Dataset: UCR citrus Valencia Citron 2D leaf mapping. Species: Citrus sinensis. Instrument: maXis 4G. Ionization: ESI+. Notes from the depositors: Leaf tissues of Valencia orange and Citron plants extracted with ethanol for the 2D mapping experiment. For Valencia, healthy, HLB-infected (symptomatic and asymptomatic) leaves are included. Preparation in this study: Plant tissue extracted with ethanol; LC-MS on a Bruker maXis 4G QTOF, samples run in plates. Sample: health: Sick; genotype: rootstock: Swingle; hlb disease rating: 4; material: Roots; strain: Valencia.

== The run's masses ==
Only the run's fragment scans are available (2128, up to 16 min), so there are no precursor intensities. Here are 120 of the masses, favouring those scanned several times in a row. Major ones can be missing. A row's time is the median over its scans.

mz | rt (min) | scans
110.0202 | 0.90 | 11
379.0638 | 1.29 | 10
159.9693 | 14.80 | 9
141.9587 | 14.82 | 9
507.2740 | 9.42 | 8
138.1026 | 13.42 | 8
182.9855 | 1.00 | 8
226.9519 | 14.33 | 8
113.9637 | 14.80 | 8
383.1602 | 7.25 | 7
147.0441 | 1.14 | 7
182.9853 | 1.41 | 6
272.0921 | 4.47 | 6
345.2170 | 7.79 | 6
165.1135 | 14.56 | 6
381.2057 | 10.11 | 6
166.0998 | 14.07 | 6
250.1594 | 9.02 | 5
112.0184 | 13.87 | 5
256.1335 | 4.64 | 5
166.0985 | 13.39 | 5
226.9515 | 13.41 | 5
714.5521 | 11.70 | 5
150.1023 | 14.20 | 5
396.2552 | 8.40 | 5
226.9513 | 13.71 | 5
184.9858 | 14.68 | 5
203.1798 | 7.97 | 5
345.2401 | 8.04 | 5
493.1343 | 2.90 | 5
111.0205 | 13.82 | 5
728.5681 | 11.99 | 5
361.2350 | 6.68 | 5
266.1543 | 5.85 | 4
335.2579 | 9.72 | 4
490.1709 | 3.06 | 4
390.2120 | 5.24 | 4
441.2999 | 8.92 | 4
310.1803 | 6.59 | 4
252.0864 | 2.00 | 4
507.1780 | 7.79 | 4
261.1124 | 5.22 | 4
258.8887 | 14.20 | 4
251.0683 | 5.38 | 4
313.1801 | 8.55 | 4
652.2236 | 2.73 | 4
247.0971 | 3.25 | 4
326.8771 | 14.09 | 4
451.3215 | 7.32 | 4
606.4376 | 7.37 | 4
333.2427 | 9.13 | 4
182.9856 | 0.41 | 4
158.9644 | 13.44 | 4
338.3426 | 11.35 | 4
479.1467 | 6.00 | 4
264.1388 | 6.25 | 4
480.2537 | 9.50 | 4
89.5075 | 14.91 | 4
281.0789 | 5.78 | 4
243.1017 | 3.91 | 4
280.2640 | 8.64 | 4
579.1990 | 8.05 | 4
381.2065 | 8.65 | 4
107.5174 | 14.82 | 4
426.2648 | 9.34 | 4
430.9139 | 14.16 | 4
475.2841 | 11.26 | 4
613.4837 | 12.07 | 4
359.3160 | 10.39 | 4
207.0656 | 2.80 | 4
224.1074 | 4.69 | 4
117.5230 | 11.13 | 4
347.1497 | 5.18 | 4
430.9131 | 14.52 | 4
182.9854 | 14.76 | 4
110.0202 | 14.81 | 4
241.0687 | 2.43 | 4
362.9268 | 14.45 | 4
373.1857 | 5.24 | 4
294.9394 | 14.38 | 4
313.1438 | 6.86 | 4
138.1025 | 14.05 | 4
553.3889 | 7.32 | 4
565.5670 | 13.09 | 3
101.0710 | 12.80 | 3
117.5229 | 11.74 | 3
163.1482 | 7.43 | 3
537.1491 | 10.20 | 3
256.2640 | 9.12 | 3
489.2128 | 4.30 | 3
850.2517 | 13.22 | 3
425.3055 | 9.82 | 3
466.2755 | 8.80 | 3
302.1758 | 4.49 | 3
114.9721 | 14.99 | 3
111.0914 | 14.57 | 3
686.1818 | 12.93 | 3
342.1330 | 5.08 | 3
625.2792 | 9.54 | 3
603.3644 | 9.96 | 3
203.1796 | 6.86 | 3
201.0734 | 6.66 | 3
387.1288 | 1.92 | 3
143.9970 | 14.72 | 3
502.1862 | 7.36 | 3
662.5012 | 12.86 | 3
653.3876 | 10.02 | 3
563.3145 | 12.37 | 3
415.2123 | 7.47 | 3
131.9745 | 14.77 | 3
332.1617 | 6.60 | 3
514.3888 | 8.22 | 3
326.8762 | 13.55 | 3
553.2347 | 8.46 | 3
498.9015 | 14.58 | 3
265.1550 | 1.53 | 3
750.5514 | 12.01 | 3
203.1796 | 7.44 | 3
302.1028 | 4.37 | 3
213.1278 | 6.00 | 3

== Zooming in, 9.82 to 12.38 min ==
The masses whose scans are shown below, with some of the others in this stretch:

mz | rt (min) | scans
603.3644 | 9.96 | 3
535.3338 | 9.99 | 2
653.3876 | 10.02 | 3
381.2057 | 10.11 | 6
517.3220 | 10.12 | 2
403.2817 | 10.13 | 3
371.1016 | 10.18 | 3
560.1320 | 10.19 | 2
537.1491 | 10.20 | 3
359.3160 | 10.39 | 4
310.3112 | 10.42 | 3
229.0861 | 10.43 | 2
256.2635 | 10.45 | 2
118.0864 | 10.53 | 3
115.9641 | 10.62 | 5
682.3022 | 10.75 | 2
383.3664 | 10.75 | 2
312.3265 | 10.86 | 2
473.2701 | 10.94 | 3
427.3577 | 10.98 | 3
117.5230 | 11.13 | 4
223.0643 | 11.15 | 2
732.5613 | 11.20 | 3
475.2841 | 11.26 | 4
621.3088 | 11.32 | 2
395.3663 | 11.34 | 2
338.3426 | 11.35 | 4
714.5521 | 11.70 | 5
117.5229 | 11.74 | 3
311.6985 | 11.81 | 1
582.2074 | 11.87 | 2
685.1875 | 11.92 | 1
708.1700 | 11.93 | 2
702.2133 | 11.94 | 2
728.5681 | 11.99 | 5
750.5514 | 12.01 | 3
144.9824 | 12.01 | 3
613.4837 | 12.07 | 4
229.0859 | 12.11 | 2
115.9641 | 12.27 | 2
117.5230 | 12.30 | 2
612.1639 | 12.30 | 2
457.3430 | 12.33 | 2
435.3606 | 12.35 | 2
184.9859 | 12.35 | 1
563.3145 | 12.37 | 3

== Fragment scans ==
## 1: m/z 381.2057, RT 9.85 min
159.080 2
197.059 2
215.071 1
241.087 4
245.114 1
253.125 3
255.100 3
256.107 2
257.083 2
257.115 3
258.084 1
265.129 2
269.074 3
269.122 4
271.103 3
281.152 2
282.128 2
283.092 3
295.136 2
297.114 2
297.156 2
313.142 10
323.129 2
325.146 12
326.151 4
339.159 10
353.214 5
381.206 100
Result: The ion is C24H29O4+.

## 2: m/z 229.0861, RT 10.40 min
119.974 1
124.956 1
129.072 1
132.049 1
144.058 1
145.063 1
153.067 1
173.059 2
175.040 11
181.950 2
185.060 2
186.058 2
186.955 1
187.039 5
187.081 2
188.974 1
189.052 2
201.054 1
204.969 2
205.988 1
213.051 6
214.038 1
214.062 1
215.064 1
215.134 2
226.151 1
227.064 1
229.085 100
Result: The ion is C14H13O3+.

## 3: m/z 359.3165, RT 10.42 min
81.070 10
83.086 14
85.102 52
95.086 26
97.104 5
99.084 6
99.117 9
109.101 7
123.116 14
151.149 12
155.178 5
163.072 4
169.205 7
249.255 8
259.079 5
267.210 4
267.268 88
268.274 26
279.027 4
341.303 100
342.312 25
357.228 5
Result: Probably MG 18:0, C21H42O4, as [M+H]+. Estimated probability 0.75.
Peak assignments:
  81.070: C6H9+
  83.086: C6H11+
  85.102: C6H13+
  95.086: C7H11+
  99.117: C7H15+
  109.101: C8H13+
  123.116: C9H15+
  151.149: C11H19+
  267.268: C18H35O+ (loss of C3H8O3)

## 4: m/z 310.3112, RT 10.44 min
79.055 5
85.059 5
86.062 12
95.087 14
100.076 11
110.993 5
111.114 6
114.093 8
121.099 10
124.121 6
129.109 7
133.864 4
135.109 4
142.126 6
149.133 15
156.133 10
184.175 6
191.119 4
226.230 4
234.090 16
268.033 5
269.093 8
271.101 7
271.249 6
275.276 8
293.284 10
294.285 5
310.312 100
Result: Ion formula probably C20H40NO+.

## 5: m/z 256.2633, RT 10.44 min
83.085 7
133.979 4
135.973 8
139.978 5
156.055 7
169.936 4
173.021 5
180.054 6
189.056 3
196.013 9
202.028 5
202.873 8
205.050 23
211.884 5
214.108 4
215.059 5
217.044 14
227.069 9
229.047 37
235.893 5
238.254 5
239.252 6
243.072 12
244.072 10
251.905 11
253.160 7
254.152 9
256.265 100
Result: Ion formula probably C16H34NO+. This scan alone may not settle the call.

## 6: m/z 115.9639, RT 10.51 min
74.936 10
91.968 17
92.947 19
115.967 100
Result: Likely inorganic or metal-containing ion. This scan alone may not settle the call. Estimated probability 0.78.

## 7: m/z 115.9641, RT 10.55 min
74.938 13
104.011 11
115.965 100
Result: Likely inorganic or metal-containing ion. This scan alone may not settle the call. Estimated probability 0.78.

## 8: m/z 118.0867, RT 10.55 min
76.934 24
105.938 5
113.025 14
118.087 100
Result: Ion formula probably C5H12NO2+.

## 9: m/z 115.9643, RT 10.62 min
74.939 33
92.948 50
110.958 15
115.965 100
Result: Likely inorganic or metal-containing ion. Estimated probability 0.80.

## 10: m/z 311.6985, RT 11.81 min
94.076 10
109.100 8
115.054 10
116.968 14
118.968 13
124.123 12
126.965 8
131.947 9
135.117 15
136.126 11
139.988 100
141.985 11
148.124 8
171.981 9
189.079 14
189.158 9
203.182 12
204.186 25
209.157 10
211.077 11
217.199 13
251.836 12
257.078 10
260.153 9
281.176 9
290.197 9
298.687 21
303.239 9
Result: No confident formula. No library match.

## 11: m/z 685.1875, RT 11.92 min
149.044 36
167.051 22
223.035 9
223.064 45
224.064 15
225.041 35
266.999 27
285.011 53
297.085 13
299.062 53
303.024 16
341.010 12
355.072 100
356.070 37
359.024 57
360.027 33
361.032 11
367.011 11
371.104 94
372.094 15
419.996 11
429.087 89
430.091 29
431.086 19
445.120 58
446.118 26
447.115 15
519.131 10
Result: Likely siloxane background ion. Estimated probability 0.95.

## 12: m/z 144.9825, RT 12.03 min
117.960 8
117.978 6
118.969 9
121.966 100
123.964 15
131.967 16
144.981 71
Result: Likely inorganic or metal-containing ion. Estimated probability 0.80.

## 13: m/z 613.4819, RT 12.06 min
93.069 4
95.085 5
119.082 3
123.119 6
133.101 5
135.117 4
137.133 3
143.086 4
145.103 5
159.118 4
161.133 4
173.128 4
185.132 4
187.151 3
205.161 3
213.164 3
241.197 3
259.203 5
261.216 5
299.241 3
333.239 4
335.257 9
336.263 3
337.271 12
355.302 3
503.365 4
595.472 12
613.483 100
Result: The ion is C39H65O5+. This scan alone may not settle the call.

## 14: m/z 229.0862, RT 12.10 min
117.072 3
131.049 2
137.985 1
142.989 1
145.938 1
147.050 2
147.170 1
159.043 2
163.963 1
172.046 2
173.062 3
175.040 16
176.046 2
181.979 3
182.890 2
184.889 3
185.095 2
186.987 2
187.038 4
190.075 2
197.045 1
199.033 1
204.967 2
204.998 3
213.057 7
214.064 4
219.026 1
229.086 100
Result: The ion is C14H13O3+.

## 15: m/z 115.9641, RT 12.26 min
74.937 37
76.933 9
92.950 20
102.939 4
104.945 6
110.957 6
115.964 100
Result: Likely inorganic or metal-containing ion. Estimated probability 0.80.

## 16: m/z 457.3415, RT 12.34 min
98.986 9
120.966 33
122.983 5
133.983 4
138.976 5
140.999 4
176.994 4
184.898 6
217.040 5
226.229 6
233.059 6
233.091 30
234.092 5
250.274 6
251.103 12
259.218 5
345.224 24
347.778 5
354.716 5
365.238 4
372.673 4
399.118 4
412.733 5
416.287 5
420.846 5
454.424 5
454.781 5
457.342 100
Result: Ion formula probably C24H51NaO4P+.

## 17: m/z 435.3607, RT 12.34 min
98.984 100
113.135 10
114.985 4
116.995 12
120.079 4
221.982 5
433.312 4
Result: [M+H]+ of C24H51O4P; best candidate, uncertain: Tris(2-ethylhexyl)phosphate, CCCCC(CC)COP(=O)(OCC(CC)CCCC)OCC(CC)CCCC. Estimated probability 0.61. Likely class: Organic phosphoric acids and derivatives.
Peak assignments:
  98.984: H4O4P+
Ranked candidates for C24H51O4P [M+H]+:
  Tris(2-ethylhexyl)phosphate, CCCCC(CC)COP(=O)(OCC(CC)CCCC)OCC(CC)CCCC 61%
  trioctyl phosphate, CCCCCCCCOP(=O)(OCCCCCCCC)OCCCCCCCC 4%
  something else 35%

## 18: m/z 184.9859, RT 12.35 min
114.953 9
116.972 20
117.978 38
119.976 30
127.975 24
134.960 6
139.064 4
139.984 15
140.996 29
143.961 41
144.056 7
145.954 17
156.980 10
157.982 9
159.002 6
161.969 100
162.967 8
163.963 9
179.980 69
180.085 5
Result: Likely inorganic or metal-containing ion. Estimated probability 0.80.

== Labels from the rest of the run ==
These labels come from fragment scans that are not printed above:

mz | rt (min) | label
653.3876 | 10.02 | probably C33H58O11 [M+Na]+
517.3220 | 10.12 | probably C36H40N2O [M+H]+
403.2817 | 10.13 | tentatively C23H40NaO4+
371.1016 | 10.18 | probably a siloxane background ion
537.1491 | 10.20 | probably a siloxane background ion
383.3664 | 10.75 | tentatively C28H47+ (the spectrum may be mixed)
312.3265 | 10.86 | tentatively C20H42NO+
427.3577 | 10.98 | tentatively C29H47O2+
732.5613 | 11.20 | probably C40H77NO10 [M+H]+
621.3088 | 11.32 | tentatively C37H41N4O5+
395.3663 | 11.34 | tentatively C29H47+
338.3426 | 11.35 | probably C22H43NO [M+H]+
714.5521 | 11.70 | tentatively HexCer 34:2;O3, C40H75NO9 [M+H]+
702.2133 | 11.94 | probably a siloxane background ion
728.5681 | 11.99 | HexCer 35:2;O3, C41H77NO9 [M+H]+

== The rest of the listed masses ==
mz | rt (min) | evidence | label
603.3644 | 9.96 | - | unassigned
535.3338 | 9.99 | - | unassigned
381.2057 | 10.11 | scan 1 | probably C24H29O4+
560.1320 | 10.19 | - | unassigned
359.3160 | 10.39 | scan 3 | likely MG 18:0, C21H42O4 [M+H]+
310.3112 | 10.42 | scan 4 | tentatively C20H40NO+
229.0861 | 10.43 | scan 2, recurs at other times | probably C14H13O3+ (perhaps background, or a peak's tail)
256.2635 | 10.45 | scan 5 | tentatively C16H34NO+
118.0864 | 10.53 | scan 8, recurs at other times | tentatively C5H12NO2+ (perhaps background, or a peak's tail)
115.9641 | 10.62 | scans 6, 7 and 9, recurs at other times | probably an inorganic or metal-containing ion (perhaps background, or a peak's tail)
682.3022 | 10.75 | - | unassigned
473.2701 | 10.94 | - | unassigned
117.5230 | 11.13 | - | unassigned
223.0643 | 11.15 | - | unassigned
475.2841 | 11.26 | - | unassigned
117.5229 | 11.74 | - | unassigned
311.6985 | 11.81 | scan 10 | unassigned
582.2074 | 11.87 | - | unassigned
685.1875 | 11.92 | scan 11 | probably a siloxane background ion
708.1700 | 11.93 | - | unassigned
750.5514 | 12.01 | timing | probably [M+Na]+ of the molecule that gives 728.5681 (HexCer 35:2;O3)
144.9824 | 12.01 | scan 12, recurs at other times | probably an inorganic or metal-containing ion (perhaps background, or a peak's tail)
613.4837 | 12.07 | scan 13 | probably C39H65O5+
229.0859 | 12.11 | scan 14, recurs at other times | probably C14H13O3+ (perhaps background, or a peak's tail)
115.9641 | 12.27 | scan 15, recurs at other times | probably an inorganic or metal-containing ion (perhaps background, or a peak's tail)
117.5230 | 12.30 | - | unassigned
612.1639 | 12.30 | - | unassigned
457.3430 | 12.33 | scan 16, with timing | probably [M+Na]+ of the molecule that gives 435.3606 (tentatively Tris(2-ethylhexyl)phosphate), usually a lab contaminant
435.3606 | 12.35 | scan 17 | tentatively Tris(2-ethylhexyl)phosphate, C24H51O4P [M+H]+, usually a lab contaminant
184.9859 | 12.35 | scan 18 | probably an inorganic or metal-containing ion
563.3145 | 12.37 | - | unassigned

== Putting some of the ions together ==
- At 11.99 min, 2 masses probably come from one molecule, HexCer 35:2;O3 (C41H77NO9): 728.5681 [M+H]+ and 750.5514 [M+Na]+.
- At 12.35 min, 2 masses probably come from one molecule, tentatively Tris(2-ethylhexyl)phosphate (C24H51O4P), usually a lab contaminant: 435.3606 [M+H]+ and 457.3430 [M+Na]+.